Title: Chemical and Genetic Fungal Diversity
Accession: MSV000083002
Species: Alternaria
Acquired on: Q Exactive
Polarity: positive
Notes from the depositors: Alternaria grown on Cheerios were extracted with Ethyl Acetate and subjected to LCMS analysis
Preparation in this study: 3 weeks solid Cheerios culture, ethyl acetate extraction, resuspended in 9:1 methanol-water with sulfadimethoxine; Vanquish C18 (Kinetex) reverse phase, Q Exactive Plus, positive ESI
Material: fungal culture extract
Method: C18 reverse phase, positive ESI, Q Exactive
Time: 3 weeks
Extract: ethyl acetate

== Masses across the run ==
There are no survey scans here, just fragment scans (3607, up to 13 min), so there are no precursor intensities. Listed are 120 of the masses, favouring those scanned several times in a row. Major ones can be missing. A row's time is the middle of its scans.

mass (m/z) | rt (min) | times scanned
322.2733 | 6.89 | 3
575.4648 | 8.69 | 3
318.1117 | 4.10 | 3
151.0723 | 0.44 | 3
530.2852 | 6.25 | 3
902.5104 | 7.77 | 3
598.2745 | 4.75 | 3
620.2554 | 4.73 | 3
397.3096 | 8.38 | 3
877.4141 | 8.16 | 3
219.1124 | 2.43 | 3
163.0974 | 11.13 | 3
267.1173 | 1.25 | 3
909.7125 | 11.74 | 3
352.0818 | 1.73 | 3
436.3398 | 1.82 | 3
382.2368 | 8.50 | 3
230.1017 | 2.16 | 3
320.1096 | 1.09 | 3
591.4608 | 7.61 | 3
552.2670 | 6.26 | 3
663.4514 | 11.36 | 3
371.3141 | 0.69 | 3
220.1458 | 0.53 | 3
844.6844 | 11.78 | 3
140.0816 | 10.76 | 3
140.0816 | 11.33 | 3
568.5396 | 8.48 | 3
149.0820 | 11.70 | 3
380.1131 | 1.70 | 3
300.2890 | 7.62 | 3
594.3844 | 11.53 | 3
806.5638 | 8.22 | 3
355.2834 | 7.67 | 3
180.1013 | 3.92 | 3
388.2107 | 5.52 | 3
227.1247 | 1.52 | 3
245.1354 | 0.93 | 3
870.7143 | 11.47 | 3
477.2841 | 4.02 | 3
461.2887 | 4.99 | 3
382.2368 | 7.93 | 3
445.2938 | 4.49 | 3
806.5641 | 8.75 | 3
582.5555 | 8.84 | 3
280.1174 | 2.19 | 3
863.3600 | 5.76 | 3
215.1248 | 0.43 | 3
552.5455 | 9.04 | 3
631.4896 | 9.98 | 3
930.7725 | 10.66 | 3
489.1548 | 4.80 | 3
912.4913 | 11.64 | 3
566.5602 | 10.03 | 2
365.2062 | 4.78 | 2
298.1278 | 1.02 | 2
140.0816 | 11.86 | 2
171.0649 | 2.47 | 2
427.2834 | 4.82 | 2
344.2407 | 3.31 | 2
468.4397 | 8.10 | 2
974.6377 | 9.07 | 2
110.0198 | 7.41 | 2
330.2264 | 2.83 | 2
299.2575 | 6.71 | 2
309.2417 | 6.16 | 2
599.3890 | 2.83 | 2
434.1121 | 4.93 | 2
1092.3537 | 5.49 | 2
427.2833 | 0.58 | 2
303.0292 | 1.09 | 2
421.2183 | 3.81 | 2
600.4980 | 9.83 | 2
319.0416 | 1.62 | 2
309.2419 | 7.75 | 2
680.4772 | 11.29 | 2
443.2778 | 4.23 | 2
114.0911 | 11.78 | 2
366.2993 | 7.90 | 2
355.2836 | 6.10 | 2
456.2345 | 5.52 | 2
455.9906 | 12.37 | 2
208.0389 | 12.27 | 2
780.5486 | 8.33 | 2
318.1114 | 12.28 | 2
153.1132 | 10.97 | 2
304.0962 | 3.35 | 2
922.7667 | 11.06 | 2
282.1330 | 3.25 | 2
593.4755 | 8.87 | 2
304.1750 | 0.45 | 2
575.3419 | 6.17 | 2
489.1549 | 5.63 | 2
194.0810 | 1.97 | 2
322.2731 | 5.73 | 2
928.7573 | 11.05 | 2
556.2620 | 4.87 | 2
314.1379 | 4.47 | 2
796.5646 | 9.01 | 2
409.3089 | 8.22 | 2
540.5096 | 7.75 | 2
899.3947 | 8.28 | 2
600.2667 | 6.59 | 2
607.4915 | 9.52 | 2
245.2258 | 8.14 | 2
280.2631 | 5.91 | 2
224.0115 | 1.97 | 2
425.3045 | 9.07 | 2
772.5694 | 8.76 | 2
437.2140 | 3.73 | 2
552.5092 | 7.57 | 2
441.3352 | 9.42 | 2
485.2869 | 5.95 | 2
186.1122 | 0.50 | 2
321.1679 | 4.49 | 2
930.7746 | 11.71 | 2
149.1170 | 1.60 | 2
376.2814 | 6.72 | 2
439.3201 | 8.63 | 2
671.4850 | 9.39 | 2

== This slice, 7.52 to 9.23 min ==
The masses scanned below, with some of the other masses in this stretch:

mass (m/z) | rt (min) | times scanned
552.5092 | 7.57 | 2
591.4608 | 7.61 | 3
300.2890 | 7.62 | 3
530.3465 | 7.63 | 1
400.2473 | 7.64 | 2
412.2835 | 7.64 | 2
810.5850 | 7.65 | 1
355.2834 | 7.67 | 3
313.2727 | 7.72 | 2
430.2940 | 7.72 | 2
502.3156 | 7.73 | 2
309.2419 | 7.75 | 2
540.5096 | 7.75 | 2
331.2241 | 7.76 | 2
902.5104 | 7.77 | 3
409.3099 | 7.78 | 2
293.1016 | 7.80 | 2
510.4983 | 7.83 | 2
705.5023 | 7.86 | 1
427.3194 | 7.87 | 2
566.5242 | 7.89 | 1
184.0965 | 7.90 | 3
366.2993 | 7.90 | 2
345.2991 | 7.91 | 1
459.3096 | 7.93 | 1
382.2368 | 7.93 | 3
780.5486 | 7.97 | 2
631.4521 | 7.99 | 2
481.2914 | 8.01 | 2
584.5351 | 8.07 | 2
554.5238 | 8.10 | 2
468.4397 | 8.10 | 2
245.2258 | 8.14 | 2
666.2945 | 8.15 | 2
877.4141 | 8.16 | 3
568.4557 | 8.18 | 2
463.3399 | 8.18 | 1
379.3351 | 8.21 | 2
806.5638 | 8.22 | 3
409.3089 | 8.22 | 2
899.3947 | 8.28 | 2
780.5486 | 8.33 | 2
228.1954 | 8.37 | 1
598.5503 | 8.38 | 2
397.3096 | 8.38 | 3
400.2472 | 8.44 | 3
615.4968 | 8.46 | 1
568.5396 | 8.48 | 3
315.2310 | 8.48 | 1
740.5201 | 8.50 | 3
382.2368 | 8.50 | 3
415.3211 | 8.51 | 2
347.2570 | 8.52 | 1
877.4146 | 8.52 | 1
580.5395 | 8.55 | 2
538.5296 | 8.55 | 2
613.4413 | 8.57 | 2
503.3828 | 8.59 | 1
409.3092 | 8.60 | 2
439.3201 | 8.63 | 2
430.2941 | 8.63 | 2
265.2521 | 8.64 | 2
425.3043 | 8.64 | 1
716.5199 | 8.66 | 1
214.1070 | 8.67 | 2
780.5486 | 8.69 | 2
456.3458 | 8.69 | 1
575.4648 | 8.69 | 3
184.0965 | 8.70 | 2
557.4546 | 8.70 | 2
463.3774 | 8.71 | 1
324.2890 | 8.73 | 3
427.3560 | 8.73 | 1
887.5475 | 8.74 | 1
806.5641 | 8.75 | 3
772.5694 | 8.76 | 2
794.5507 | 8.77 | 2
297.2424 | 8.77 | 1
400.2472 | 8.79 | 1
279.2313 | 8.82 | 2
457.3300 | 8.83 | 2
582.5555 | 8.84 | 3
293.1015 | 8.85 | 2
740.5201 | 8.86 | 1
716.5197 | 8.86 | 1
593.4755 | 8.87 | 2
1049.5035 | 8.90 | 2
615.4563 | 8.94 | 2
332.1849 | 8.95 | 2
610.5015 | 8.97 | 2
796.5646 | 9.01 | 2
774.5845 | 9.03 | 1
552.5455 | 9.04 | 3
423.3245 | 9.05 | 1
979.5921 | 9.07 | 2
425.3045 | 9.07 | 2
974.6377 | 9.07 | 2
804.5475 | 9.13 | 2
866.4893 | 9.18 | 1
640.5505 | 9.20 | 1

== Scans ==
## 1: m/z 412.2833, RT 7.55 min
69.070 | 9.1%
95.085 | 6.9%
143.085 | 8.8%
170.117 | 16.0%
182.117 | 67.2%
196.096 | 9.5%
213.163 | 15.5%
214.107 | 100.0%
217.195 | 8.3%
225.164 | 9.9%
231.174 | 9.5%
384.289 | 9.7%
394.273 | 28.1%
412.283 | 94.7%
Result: The ion is C26H38NO3+. Confidence 0.99. Likely class: Prenol lipids.
Peak assignments:
69.070: C5H9+
95.085: C7H11+
143.085: C11H11+
170.117: C9H16NO2+
182.117: C10H16NO2+
196.096: C10H14NO3+
213.163: C16H21+
217.195: C16H25+
225.164: C17H21+
231.174: C16H23O+
384.289: C25H38NO2+ loss of CO
394.273: C26H36NO2+ loss of H2O
412.283: C26H38NO3+ precursor

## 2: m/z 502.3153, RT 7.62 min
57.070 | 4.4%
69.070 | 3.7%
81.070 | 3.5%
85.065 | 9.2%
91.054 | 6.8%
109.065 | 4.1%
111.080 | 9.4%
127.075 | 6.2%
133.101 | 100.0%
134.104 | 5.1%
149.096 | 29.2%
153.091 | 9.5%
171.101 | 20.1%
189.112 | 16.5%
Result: C29H40O6, [M+NH4]+: CCCc1ccc(C2OC(C(O)CO)C3OC(c4ccc(CCC)cc4)OC(CCC)C3O2)cc1 or an isomer (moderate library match). Compound class: Benzenoids > Benzene and substituted derivatives.
Peak assignments:
85.065: C5H9O+
91.054: C7H7+
109.065: C7H9O+
133.101: C10H13+
149.096: C10H13O+
153.091: C9H13O2+
171.101: C9H15O3+
189.112: C9H17O4+

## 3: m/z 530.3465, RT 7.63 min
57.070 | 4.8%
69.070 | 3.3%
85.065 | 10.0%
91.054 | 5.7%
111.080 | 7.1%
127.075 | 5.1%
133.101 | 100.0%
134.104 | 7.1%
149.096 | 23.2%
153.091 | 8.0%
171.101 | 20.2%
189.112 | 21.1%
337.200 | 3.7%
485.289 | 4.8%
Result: Ion C31H48NO6+, likely [M+NH4]+ of C31H44O6; structure open. Confidence 0.90. Likely class: Benzene and substituted derivatives.
Peak assignments:
57.070: C4H9+
85.065: C5H9O+
91.054: C7H7+
111.080: C7H11O+
127.075: C7H11O2+
133.101: C10H13+
149.096: C10H13O+
153.091: C9H13O2+
171.101: C9H15O3+
189.112: C9H17O4+
485.289: C29H41O6+ loss of C2H7N

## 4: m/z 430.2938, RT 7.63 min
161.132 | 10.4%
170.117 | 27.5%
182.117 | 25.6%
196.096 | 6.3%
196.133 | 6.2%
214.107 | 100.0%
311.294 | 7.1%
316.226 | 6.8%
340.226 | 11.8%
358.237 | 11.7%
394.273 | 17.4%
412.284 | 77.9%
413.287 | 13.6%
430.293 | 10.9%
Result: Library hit: CC1CC(C)C2C(C=CC(C3(C)OC3C)C2C(=O)c2c(O)c(C(C)CC)n(C)c2O)C1; C26H39NO4; [M+H]+.
Peak assignments:
161.132: C12H17+
170.117: C9H16NO2+
182.117: C10H16NO2+
196.096: C10H14NO3+
196.133: C11H18NO2+
214.107: C10H16NO4+
316.226: C20H30NO2+
340.226: C22H30NO2+ loss of C4H10O2
358.237: C22H32NO3+ loss of C4H8O
394.273: C26H36NO2+ loss of 2 H2O
412.284: C26H38NO3+ loss of H2O
430.293: C26H40NO4+ precursor

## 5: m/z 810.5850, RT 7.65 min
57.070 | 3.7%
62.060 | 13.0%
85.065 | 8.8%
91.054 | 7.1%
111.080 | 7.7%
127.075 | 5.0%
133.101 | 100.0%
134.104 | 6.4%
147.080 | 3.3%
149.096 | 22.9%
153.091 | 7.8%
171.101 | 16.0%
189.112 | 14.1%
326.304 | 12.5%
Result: By mass alone: 171.101 C9H15O3+, 153.091 C9H13O2+, 149.096 C10H13O+, 133.101 C10H13+, 127.075 C7H11O2+, 111.080 C7H11O+, 91.054 C7H7+, 85.065 C5H9O+, 62.060 C2H8NO+. No formula scored well. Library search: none.

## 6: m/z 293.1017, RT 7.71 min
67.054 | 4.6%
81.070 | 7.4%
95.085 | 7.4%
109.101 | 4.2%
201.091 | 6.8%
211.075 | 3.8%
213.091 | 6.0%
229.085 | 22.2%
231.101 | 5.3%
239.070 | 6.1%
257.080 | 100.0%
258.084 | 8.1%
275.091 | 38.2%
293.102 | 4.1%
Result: C15H16O6, [M+H]+: Altenuene or an isomer (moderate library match). COc1cc(O)c2c(c1)C1=CC(O)C(O)CC1(C)OC2=O. Compound class: Organoheterocyclic compounds > Benzopyrans.
Peak assignments:
213.091: C14H13O2+ loss of CH4O4
229.085: C14H13O3+ loss of CH2O2 + H2O
231.101: C14H15O3+ loss of CH2O3
239.070: C15H11O3+ loss of 3 H2O
257.080: C15H13O4+ loss of 2 H2O
275.091: C15H15O5+ loss of H2O
293.102: C15H17O6+ precursor

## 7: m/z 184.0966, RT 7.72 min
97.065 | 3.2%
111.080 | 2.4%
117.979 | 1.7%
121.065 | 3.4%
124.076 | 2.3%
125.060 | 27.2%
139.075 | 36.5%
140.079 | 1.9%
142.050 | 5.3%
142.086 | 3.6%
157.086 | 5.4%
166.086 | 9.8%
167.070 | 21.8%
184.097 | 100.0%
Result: Ion C9H14NO3+, likely [M+H]+ of C9H13NO3; structure open. Confidence 0.92.
Peak assignments:
97.065: C6H9O+ loss of C3H5NO2
111.080: C7H11O+ loss of C2H3NO2
121.065: C8H9O+ loss of CH5NO2
124.076: C7H10NO+ loss of C2H4O2
125.060: C7H9O2+ loss of C2H5NO
139.075: C8H11O2+ loss of CH3NO
142.050: C6H8NO3+ loss of C3H6
142.086: C7H12NO2+ loss of C2H2O
157.086: C8H13O3+ loss of HCN
166.086: C9H12NO2+ loss of H2O
167.070: C9H11O3+ loss of NH3
184.097: C9H14NO3+ precursor
Chance of each structure for C9H13NO3 [M+H]+:
3-Aipta, CC(=O)C1=C(O)C(C(C)C)NC1=O (0.15)
something else (0.85)

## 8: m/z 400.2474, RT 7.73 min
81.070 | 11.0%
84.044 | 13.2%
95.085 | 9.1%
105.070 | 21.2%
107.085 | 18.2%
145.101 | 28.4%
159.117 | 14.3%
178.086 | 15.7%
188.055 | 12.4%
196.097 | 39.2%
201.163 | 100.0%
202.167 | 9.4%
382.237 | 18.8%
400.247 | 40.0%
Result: Formula C24H33NO4, ion [M+H]+. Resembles Altersetin (OC(=C1C(=O)C(C(C)O)N=C1O)C1(C)C(C=CC=CC)C=CC2CC(C)CCC21) but not peak for peak; possibly an isomer. The spectrum does not separate it from CC=CC=CC1C=CC2CC(C)CCC2C1(C)C(=O)c1c(O)[nH]c(C(C)O)c1O. Belongs to Organoheterocyclic compounds / Pyrrolines.
Peak assignments:
81.070: C6H9+
84.044: C4H6NO+
95.085: C7H11+
105.070: C8H9+
107.085: C8H11+
145.101: C11H13+
159.117: C12H15+
178.086: C10H12NO2+
196.097: C10H14NO3+
201.163: C15H21+
382.237: C24H32NO3+ loss of H2O
400.247: C24H34NO4+ precursor

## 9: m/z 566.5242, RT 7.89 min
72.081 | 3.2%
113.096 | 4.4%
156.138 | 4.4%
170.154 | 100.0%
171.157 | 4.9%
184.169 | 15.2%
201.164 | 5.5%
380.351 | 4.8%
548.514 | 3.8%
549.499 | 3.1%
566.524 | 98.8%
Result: Ion C34H68N3O3+, likely [M+H]+ of C34H67N3O3; structure open. Confidence 0.86. Likely class: Fatty Acyls.
Peak assignments:
113.096: C7H13O+
156.138: C9H18NO+
170.154: C10H20NO+
184.169: C11H22NO+
201.164: C15H21+
380.351: C24H46NO2+
566.524: C34H68N3O3+ precursor

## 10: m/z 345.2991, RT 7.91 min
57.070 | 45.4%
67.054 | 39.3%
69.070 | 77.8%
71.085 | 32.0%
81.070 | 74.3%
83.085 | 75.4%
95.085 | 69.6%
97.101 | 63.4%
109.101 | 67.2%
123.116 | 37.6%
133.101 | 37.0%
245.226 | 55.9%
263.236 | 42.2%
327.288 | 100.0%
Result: Ion C20H41O4+, likely [M+H]+ of C20H40O4; structure open. Confidence 0.99. Likely class: Fatty Acyls.
Peak assignments:
57.070: C4H9+
67.054: C5H7+
69.070: C5H9+
71.085: C5H11+
81.070: C6H9+
83.085: C6H11+
95.085: C7H11+
97.101: C7H13+
109.101: C8H13+
123.116: C9H15+
133.101: C10H13+
245.226: C18H29+
263.236: C18H31O+
327.288: C20H39O3+ loss of H2O

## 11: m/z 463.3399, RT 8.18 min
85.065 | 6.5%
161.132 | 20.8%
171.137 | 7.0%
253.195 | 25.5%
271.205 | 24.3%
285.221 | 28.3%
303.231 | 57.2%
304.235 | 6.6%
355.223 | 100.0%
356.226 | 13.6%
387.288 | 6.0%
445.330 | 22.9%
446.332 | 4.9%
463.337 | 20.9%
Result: Ion C28H47O5+, likely [M+H]+ of C28H46O5; structure open. Confidence 0.96.
Peak assignments:
85.065: C5H9O+
161.132: C12H17+
171.137: C10H19O2+
253.195: C19H25+
271.205: C19H27O+
285.221: C20H29O+
303.231: C20H31O2+
387.288: C25H39O3+ loss of C3H8O2
445.330: C28H45O4+ loss of H2O
463.337: C28H47O5+ precursor

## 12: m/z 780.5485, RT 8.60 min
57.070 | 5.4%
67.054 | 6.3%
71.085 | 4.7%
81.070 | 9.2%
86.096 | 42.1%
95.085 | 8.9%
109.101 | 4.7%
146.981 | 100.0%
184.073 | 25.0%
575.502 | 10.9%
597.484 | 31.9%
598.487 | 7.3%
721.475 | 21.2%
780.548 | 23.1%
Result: Ion C42H80NNaO8P+, likely [M+Na]+ of C42H80NO8P; structure open. Confidence 0.97. Likely class: Glycerophospholipids.
Peak assignments:
57.070: C4H9+
67.054: C5H7+
71.085: C5H11+
81.070: C6H9+
86.096: C5H12N+
95.085: C7H11+
109.101: C8H13+
146.981: C2H5NaO4P+
721.475: C39H71NaO8P+ loss of C3H9N
780.548: C42H80NNaO8P+ precursor

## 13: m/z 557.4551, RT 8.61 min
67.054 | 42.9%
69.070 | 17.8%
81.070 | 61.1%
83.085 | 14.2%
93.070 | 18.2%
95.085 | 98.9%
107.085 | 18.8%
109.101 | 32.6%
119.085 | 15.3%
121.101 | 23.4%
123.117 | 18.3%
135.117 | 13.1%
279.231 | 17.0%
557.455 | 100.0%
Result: The ion is C36H61O4+. Confidence 1.00. Likely class: Fatty Acyls.
Peak assignments:
67.054: C5H7+
69.070: C5H9+
81.070: C6H9+
83.085: C6H11+
93.070: C7H9+
95.085: C7H11+
107.085: C8H11+
109.101: C8H13+
119.085: C9H11+
121.101: C9H13+
123.117: C9H15+
135.117: C10H15+
279.231: C18H31O2+
557.455: C36H61O4+ precursor

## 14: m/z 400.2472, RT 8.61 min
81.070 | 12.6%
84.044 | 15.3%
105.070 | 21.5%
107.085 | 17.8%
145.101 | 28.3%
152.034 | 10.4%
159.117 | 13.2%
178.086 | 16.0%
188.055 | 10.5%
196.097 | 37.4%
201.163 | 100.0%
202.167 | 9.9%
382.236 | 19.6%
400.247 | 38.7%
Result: [M+H]+, C24H33NO4, CC=CC=CC1C=CC2CC(C)CCC2C1(C)C(O)=C1C(=O)C(C(C)O)N=C1O, Altersetin [level 2] Ambiguous: CC=CC=CC1C=CC2CC(C)CCC2C1(C)C(=O)c1c(O)[nH]c(C(C)O)c1O fits too. Compound class: Organoheterocyclic compounds > Pyrrolines.
Peak assignments:
81.070: C6H9+
84.044: C4H6NO+
105.070: C8H9+
107.085: C8H11+
145.101: C11H13+
152.034: C7H6NO3+
159.117: C12H15+
178.086: C10H12NO2+
196.097: C10H14NO3+
201.163: C15H21+
382.236: C24H32NO3+ loss of H2O
400.247: C24H34NO4+ precursor

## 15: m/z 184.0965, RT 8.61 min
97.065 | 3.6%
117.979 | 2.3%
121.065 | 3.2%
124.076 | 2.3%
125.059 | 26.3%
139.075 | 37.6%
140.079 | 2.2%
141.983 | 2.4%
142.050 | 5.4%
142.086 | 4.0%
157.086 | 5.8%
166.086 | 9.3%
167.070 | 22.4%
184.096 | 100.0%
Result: Ion C9H14NO3+, likely [M+H]+ of C9H13NO3; structure open. Confidence 0.92.
Peak assignments:
97.065: C6H9O+ loss of C3H5NO2
121.065: C8H9O+ loss of CH5NO2
124.076: C7H10NO+ loss of C2H4O2
125.059: C7H9O2+ loss of C2H5NO
139.075: C8H11O2+ loss of CH3NO
142.050: C6H8NO3+ loss of C3H6
142.086: C7H12NO2+ loss of C2H2O
157.086: C8H13O3+ loss of HCN
166.086: C9H12NO2+ loss of H2O
167.070: C9H11O3+ loss of NH3
184.096: C9H14NO3+ precursor
Chance of each structure for C9H13NO3 [M+H]+:
3-Aipta, CC(=O)C1=C(O)C(C(C)C)NC1=O (0.15)
something else (0.85)

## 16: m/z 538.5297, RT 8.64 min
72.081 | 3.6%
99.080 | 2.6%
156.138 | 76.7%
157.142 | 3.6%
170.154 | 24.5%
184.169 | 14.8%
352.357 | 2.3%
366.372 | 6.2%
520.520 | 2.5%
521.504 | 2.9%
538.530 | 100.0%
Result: Ion C33H68N3O2+, likely [M+H]+ of C33H67N3O2; structure open. Confidence 0.86. Likely class: Fatty Acyls.
Peak assignments:
72.081: C4H10N+
156.138: C9H18NO+
170.154: C10H20NO+
184.169: C11H22NO+
366.372: C24H48NO+
538.530: C33H68N3O2+ precursor

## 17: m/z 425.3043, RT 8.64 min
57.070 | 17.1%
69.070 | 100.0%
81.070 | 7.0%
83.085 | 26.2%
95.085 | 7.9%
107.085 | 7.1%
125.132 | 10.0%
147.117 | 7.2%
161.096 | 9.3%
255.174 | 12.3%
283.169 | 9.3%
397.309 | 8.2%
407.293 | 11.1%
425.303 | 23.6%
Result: The ion is C28H41O3+. Confidence 0.99.
Peak assignments:
57.070: C4H9+
69.070: C5H9+
81.070: C6H9+
83.085: C6H11+
95.085: C7H11+
107.085: C8H11+
125.132: C9H17+
147.117: C11H15+
161.096: C11H13O+
255.174: C18H23O+
283.169: C19H23O2+
397.309: C27H41O2+ loss of CO
407.293: C28H39O2+ loss of H2O
425.303: C28H41O3+ precursor

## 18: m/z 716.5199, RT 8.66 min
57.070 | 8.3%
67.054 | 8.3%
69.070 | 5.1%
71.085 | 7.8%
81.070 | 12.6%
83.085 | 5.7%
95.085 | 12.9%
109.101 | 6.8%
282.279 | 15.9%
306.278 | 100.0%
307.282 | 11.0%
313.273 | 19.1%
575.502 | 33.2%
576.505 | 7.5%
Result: Lipid: PE 34:2 (C39H74NO8P, [M+H]+).
Peak assignments:
57.070: C4H9+
67.054: C5H7+
69.070: C5H9+
71.085: C5H11+
81.070: C6H9+
83.085: C6H11+
95.085: C7H11+
109.101: C8H13+
282.279: C18H36NO+
306.278: C20H36NO+
313.273: C19H37O3+
575.502: C37H67O4+

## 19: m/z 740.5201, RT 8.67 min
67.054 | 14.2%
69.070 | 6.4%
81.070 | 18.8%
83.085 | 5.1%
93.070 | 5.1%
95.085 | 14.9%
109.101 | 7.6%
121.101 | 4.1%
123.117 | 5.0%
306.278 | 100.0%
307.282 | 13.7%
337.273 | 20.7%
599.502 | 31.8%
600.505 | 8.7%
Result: Fragments are those of a phosphatidylethanolamine. Mass fits PE 36:4, C41H74NO8P, as [M+H]+. Sum composition; the individual chains are not resolved.
Peak assignments:
67.054: C5H7+
69.070: C5H9+
81.070: C6H9+
83.085: C6H11+
93.070: C7H9+
95.085: C7H11+
109.101: C8H13+
121.101: C9H13+
123.117: C9H15+
306.278: C20H36NO+
337.273: C21H37O3+
599.502: C39H67O4+

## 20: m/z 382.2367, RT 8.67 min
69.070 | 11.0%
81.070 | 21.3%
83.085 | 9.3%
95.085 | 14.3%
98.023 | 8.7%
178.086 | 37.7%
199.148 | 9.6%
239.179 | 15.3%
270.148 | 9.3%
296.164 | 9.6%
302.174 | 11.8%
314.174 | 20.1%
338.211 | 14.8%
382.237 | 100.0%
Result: The ion is C24H32NO3+. Confidence 0.99.
Peak assignments:
69.070: C5H9+
81.070: C6H9+
83.085: C6H11+
95.085: C7H11+
98.023: C4H4NO2+
178.086: C10H12NO2+
199.148: C15H19+
239.179: C18H23+
270.148: C17H20NO2+
296.164: C19H22NO2+ loss of C5H10O
302.174: C18H24NO3+ loss of C6H8
314.174: C19H24NO3+ loss of C5H8
338.211: C22H28NO2+ loss of C2H4O
382.237: C24H32NO3+ precursor

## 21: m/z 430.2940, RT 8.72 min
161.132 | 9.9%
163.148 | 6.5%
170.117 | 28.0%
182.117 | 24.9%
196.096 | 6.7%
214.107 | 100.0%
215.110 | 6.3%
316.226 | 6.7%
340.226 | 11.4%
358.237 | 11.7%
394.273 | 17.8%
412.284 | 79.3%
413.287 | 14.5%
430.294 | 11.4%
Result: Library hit: CCC(C)c1c(O)c(C(=O)C2C3C(C)CC(C)CC3C=CC2C2(C)OC2C)c(O)n1C; C26H39NO4; [M+H]+.
Peak assignments:
161.132: C12H17+
163.148: C12H19+
170.117: C9H16NO2+
182.117: C10H16NO2+
196.096: C10H14NO3+
214.107: C10H16NO4+
316.226: C20H30NO2+
340.226: C22H30NO2+ loss of C4H10O2
358.237: C22H32NO3+ loss of C4H8O
394.273: C26H36NO2+ loss of 2 H2O
412.284: C26H38NO3+ loss of H2O
430.294: C26H40NO4+ precursor

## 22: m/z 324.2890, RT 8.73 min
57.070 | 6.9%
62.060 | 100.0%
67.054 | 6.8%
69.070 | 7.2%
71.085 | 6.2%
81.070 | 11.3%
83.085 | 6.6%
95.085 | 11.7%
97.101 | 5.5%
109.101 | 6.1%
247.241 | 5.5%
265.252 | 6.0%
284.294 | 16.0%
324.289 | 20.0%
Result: Fragments are those of a N-acylethanolamine. Mass fits NAE 18:2, C20H37NO2, as [M+H]+.
Peak assignments:
57.070: C4H9+
62.060: C2H8NO+
67.054: C5H7+
69.070: C5H9+
71.085: C5H11+
81.070: C6H9+
83.085: C6H11+
95.085: C7H11+
97.101: C7H13+
109.101: C8H13+
247.241: C18H31+ loss of C2H7NO2
265.252: C18H33O+ loss of C2H5NO
324.289: C20H38NO2+ precursor

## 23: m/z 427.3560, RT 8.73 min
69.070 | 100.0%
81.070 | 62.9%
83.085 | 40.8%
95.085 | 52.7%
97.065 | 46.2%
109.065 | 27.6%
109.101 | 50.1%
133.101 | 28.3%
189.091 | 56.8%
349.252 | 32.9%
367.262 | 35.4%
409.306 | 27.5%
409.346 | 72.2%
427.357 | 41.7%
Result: The ion is C29H47O2+. Confidence 1.00. Likely class: Steroids and steroid derivatives.
Peak assignments:
69.070: C5H9+
81.070: C6H9+
83.085: C6H11+
95.085: C7H11+
97.065: C6H9O+
109.065: C7H9O+
109.101: C8H13+
133.101: C10H13+
189.091: C12H13O2+
409.346: C29H45O+ loss of H2O
427.357: C29H47O2+ precursor

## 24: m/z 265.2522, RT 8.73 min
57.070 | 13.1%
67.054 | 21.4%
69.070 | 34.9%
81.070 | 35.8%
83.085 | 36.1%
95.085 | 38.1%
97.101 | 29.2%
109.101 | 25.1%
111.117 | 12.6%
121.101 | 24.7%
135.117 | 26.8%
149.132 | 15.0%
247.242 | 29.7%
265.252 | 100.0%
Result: The ion is C18H33O+. Confidence 1.00. Likely class: Fatty Acyls.
Peak assignments:
57.070: C4H9+
67.054: C5H7+
69.070: C5H9+
81.070: C6H9+
83.085: C6H11+
95.085: C7H11+
97.101: C7H13+
109.101: C8H13+
111.117: C8H15+
121.101: C9H13+
135.117: C10H15+
149.132: C11H17+
247.242: C18H31+ loss of H2O
265.252: C18H33O+ precursor

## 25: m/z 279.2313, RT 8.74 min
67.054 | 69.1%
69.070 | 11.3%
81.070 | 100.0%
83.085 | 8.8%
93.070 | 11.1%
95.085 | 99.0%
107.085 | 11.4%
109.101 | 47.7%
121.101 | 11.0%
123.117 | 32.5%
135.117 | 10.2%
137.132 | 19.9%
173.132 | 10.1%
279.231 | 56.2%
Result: The ion is C18H31O2+. Confidence 1.00. Likely class: Fatty Acyls.
Peak assignments:
67.054: C5H7+
69.070: C5H9+
81.070: C6H9+
83.085: C6H11+
93.070: C7H9+
95.085: C7H11+
107.085: C8H11+
109.101: C8H13+
121.101: C9H13+
123.117: C9H15+
135.117: C10H15+
137.132: C10H17+
279.231: C18H31O2+ precursor

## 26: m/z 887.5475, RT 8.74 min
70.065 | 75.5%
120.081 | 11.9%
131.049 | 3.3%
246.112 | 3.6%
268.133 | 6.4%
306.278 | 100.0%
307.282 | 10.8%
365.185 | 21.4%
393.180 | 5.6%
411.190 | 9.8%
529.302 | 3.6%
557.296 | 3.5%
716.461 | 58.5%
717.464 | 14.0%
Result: By mass alone: 120.081 C8H10N+, 70.065 C4H8N+. No formula scored well. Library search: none.

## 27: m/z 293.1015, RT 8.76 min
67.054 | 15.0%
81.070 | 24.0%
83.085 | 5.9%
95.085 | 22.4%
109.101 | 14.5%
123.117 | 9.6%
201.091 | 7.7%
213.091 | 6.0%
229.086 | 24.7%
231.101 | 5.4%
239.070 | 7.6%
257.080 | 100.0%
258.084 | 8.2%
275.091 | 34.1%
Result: [M+H]+ of C15H16O6. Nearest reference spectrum Altenuene, COc1cc(O)c2c(c1)C1=CC(O)C(O)CC1(C)OC2=O; the fit is partial, so an isomer is as likely. (Benzopyrans).
Peak assignments:
201.091: C13H13O2+ loss of C2H4O4
213.091: C14H13O2+ loss of CH4O4
229.086: C14H13O3+ loss of CH2O2 + H2O
231.101: C14H15O3+ loss of CH2O3
239.070: C15H11O3+ loss of 3 H2O
257.080: C15H13O4+ loss of 2 H2O
275.091: C15H15O5+ loss of H2O

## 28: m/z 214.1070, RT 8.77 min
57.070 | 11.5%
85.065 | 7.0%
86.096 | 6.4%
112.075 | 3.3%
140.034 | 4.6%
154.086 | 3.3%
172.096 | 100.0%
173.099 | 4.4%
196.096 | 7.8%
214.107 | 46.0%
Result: The ion is C10H16NO4+. Confidence 1.00.
Peak assignments:
57.070: C4H9+
85.065: C5H9O+
86.096: C5H12N+
140.034: C6H6NO3+ loss of C4H10O
172.096: C8H14NO3+ loss of C2H2O
196.096: C10H14NO3+ loss of H2O
214.107: C10H16NO4+ precursor

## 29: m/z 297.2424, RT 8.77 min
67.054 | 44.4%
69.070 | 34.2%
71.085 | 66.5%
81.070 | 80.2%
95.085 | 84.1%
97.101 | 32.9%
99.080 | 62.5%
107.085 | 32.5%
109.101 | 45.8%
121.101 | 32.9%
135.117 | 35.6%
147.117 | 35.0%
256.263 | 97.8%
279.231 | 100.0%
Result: The ion is C18H33O3+. Confidence 1.00.
Peak assignments:
67.054: C5H7+
69.070: C5H9+
71.085: C5H11+
81.070: C6H9+
95.085: C7H11+
97.101: C7H13+
99.080: C6H11O+
107.085: C8H11+
109.101: C8H13+
121.101: C9H13+
135.117: C10H15+
147.117: C11H15+
279.231: C18H31O2+ loss of H2O

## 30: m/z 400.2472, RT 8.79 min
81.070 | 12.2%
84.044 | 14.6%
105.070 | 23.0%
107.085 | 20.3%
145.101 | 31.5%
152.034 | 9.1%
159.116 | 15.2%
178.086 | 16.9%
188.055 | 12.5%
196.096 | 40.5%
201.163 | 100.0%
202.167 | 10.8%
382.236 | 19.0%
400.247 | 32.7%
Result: C24H33NO4, [M+H]+: Altersetin or an isomer (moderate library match). CC=CC=CC1C=CC2CC(C)CCC2C1(C)C(O)=C1C(=O)C(C(C)O)N=C1O Alternative with the same formula: CC=CC=CC1C=CC2CC(C)CCC2C1(C)C(=O)c1c(O)[nH]c(C(C)O)c1O. Class: Pyrrolines.
Peak assignments:
81.070: C6H9+
84.044: C4H6NO+
105.070: C8H9+
107.085: C8H11+
145.101: C11H13+
152.034: C7H6NO3+
159.116: C12H15+
178.086: C10H12NO2+
196.096: C10H14NO3+
201.163: C15H21+
382.236: C24H32NO3+ loss of H2O
400.247: C24H34NO4+ precursor

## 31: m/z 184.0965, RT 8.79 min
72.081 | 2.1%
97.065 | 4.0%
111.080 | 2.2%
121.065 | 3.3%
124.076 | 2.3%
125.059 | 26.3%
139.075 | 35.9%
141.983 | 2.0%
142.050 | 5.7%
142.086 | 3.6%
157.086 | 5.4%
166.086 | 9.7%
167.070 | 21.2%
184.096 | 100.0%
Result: Ion C9H14NO3+, likely [M+H]+ of C9H13NO3; structure open. Confidence 0.92.
Peak assignments:
72.081: C4H10N+
97.065: C6H9O+ loss of C3H5NO2
111.080: C7H11O+ loss of C2H3NO2
121.065: C8H9O+ loss of CH5NO2
124.076: C7H10NO+ loss of C2H4O2
125.059: C7H9O2+ loss of C2H5NO
139.075: C8H11O2+ loss of CH3NO
142.050: C6H8NO3+ loss of C3H6
142.086: C7H12NO2+ loss of C2H2O
157.086: C8H13O3+ loss of HCN
166.086: C9H12NO2+ loss of H2O
167.070: C9H11O3+ loss of NH3
184.096: C9H14NO3+ precursor
Chance of each structure for C9H13NO3 [M+H]+:
3-Aipta, CC(=O)C1=C(O)C(C(C)C)NC1=O (0.15)
something else (0.85)

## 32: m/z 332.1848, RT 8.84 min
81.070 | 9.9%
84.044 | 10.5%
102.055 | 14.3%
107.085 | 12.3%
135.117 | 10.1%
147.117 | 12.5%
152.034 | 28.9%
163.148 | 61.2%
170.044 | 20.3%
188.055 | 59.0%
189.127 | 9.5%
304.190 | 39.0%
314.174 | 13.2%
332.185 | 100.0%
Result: The ion is C19H26NO4+. Confidence 1.00.
Peak assignments:
81.070: C6H9+
84.044: C4H6NO+
102.055: C4H8NO2+
107.085: C8H11+
135.117: C10H15+
147.117: C11H15+
152.034: C7H6NO3+
163.148: C12H19+
170.044: C7H8NO4+
189.127: C13H17O+
304.190: C18H26NO3+ loss of CO
314.174: C19H24NO3+ loss of H2O
332.185: C19H26NO4+ precursor

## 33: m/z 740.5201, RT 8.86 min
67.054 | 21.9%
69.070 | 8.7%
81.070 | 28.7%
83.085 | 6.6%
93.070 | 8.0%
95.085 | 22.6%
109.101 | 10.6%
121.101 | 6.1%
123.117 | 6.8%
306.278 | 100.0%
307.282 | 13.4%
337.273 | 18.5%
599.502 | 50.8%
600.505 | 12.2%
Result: [M+H]+ of PE 36:4, C41H74NO8P (rule-based lipid annotation).
Peak assignments:
67.054: C5H7+
69.070: C5H9+
81.070: C6H9+
83.085: C6H11+
93.070: C7H9+
95.085: C7H11+
109.101: C8H13+
121.101: C9H13+
123.117: C9H15+
306.278: C20H36NO+
337.273: C21H37O3+
599.502: C39H67O4+

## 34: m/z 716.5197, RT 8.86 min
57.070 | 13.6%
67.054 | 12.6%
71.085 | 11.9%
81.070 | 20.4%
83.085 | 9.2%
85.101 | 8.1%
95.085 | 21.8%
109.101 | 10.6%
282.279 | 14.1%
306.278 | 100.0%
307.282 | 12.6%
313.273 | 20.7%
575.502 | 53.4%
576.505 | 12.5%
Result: Lipid: PE 34:2 (C39H74NO8P, [M+H]+). Only the total of carbons and double bonds is known.
Peak assignments:
57.070: C4H9+
67.054: C5H7+
71.085: C5H11+
81.070: C6H9+
83.085: C6H11+
85.101: C6H13+
95.085: C7H11+
109.101: C8H13+
282.279: C18H36NO+
306.278: C20H36NO+
313.273: C19H37O3+
575.502: C37H67O4+

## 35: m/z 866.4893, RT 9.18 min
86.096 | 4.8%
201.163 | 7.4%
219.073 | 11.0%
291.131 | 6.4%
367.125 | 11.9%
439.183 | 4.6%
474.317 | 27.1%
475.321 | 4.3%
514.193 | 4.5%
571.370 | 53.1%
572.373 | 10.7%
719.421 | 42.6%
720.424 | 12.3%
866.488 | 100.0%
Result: By mass alone: 86.096 C5H12N+. No formula scored well. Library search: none.

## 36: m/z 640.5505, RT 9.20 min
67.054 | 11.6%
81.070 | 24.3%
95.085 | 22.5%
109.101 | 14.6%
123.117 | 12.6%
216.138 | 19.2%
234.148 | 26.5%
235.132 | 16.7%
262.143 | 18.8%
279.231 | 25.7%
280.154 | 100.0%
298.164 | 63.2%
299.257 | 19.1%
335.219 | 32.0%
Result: Best ion formula, uncertain: C38H74NO6+. Confidence 0.63.
Peak assignments:
67.054: C5H7+
81.070: C6H9+
95.085: C7H11+
109.101: C8H13+
123.117: C9H15+
216.138: C14H18NO+
234.148: C14H20NO2+
235.132: C14H19O3+
262.143: C15H20NO3+
279.231: C18H31O2+
280.154: C15H22NO4+
298.164: C15H24NO5+
299.257: C18H35O3+

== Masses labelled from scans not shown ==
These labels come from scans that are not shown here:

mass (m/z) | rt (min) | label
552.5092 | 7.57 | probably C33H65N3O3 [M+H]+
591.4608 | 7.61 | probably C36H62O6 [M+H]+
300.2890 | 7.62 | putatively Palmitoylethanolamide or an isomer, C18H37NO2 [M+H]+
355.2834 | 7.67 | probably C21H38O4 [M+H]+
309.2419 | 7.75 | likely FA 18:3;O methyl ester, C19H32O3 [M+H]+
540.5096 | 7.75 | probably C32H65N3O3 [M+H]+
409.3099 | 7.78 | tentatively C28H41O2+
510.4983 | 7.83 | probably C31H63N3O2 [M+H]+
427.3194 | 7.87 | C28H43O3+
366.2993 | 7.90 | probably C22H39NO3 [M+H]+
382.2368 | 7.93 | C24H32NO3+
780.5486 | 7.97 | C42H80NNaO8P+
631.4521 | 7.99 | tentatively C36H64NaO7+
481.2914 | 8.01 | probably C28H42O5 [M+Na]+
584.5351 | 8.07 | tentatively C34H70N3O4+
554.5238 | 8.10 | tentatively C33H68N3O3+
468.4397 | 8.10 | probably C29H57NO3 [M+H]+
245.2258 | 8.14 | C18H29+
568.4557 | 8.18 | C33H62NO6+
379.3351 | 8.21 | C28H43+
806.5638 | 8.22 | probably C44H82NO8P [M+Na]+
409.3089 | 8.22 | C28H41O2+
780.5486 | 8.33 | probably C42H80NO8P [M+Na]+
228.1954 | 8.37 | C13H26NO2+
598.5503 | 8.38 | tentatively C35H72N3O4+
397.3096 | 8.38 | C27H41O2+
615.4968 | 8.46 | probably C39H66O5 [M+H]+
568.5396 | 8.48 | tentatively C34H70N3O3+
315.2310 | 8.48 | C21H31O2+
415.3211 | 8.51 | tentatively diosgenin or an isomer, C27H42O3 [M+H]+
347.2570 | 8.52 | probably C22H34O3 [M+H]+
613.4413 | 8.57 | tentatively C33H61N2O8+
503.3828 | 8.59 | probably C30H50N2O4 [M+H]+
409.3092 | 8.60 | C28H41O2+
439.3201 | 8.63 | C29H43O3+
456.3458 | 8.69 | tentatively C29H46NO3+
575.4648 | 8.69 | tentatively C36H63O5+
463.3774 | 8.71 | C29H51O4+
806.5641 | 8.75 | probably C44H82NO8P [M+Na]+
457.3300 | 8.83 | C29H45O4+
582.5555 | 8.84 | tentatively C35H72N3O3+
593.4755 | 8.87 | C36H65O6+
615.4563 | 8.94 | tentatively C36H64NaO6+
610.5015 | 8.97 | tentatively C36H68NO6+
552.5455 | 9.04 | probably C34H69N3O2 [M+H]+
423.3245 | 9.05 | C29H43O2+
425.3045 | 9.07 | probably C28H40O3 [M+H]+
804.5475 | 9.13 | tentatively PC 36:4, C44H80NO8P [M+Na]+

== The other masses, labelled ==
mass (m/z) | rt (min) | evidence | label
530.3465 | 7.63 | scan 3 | probably C31H44O6 [M+NH4]+
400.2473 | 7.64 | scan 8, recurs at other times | tentatively Altersetin or an isomer, C24H33NO4 [M+H]+ (perhaps background, or a peak's tail)
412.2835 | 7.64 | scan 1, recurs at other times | C26H38NO3+ (perhaps background, or a peak's tail)
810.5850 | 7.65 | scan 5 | unknown
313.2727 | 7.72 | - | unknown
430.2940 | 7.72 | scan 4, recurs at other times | putatively CCC(C)c1c(O)c(C(=O)C2C3C(C)CC(C)CC3C=CC2C2(C)OC2C)c(O)n1C, C26H39NO4 [M+H]+ (perhaps background, or a peak's tail)
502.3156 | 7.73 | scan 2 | tentatively CCCc1ccc(C2OC(C(O)CO)C3OC(c4ccc(CCC)cc4)OC(CCC)C3O2)cc1 or an isomer, C29H40O6 [M+NH4]+
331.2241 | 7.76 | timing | probably [M+Na]+ of the molecule that gives 309.2419 (likely FA 18:3;O methyl ester)
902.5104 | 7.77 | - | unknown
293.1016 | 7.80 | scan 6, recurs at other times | tentatively Altenuene or an isomer, C15H16O6 [M+H]+ (perhaps background, or a peak's tail)
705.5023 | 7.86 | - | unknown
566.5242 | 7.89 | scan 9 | probably C34H67N3O3 [M+H]+
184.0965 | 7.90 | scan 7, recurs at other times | probably C9H13NO3 [M+H]+ (perhaps background, or a peak's tail)
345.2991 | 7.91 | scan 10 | probably C20H40O4 [M+H]+
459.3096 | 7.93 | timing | probably [M+H]+ of the molecule that gives 481.2914 (C28H42O5)
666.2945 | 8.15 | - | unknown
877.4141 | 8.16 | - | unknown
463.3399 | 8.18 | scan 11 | probably C28H46O5 [M+H]+
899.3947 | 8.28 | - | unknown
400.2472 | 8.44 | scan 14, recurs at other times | putatively Altersetin or an isomer, C24H33NO4 [M+H]+ (perhaps background, or a peak's tail)
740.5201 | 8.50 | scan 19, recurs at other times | PE 36:4, C41H74NO8P [M+H]+ (perhaps background, or a peak's tail)
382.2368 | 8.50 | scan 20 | C24H32NO3+
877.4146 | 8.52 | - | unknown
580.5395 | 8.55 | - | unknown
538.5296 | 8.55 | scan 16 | probably C33H67N3O2 [M+H]+
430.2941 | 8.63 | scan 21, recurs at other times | putatively CCC(C)c1c(O)c(C(=O)C2C3C(C)CC(C)CC3C=CC2C2(C)OC2C)c(O)n1C, C26H39NO4 [M+H]+ (perhaps background, or a peak's tail)
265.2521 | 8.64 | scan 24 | C18H33O+
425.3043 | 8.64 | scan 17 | C28H41O3+
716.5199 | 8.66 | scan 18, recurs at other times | PE 34:2, C39H74NO8P [M+H]+ (perhaps background, or a peak's tail)
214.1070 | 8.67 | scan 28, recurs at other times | C10H16NO4+ (perhaps background, or a peak's tail)
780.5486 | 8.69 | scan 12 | probably C42H80NO8P [M+Na]+
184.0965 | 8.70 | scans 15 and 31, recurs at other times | probably C9H13NO3 [M+H]+ (perhaps background, or a peak's tail)
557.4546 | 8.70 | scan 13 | C36H61O4+
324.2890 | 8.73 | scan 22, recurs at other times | NAE 18:2, C20H37NO2 [M+H]+ (perhaps background, or a peak's tail)
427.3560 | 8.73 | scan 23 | C29H47O2+
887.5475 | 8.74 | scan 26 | unknown
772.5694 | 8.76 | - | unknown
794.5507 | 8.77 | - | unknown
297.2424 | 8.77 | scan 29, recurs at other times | C18H33O3+ (perhaps background, or a peak's tail)
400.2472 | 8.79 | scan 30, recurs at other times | tentatively Altersetin or an isomer, C24H33NO4 [M+H]+ (perhaps background, or a peak's tail)
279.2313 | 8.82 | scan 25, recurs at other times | C18H31O2+ (perhaps background, or a peak's tail)
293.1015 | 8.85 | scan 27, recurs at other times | tentatively Altenuene or an isomer, C15H16O6 [M+H]+ (perhaps background, or a peak's tail)
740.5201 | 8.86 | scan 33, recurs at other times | PE 36:4, C41H74NO8P [M+H]+ (perhaps background, or a peak's tail)
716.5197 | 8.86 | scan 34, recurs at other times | PE 34:2, C39H74NO8P [M+H]+ (perhaps background, or a peak's tail)
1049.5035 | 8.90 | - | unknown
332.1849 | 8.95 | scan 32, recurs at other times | C19H26NO4+ (perhaps background, or a peak's tail)
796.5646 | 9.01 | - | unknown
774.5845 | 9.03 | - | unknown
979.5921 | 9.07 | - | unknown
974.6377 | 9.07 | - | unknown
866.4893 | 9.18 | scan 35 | unknown
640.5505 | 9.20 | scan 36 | tentatively C38H74NO6+

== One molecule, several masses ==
- At 7.75 min, 2 masses probably come from one molecule, likely FA 18:3;O methyl ester (C19H32O3): 309.2419 [M+H]+ and 331.2241 [M+Na]+.
- At 8.01 min, 2 masses probably come from one molecule, C28H42O5: 481.2914 [M+Na]+ and 459.3096 [M+H]+.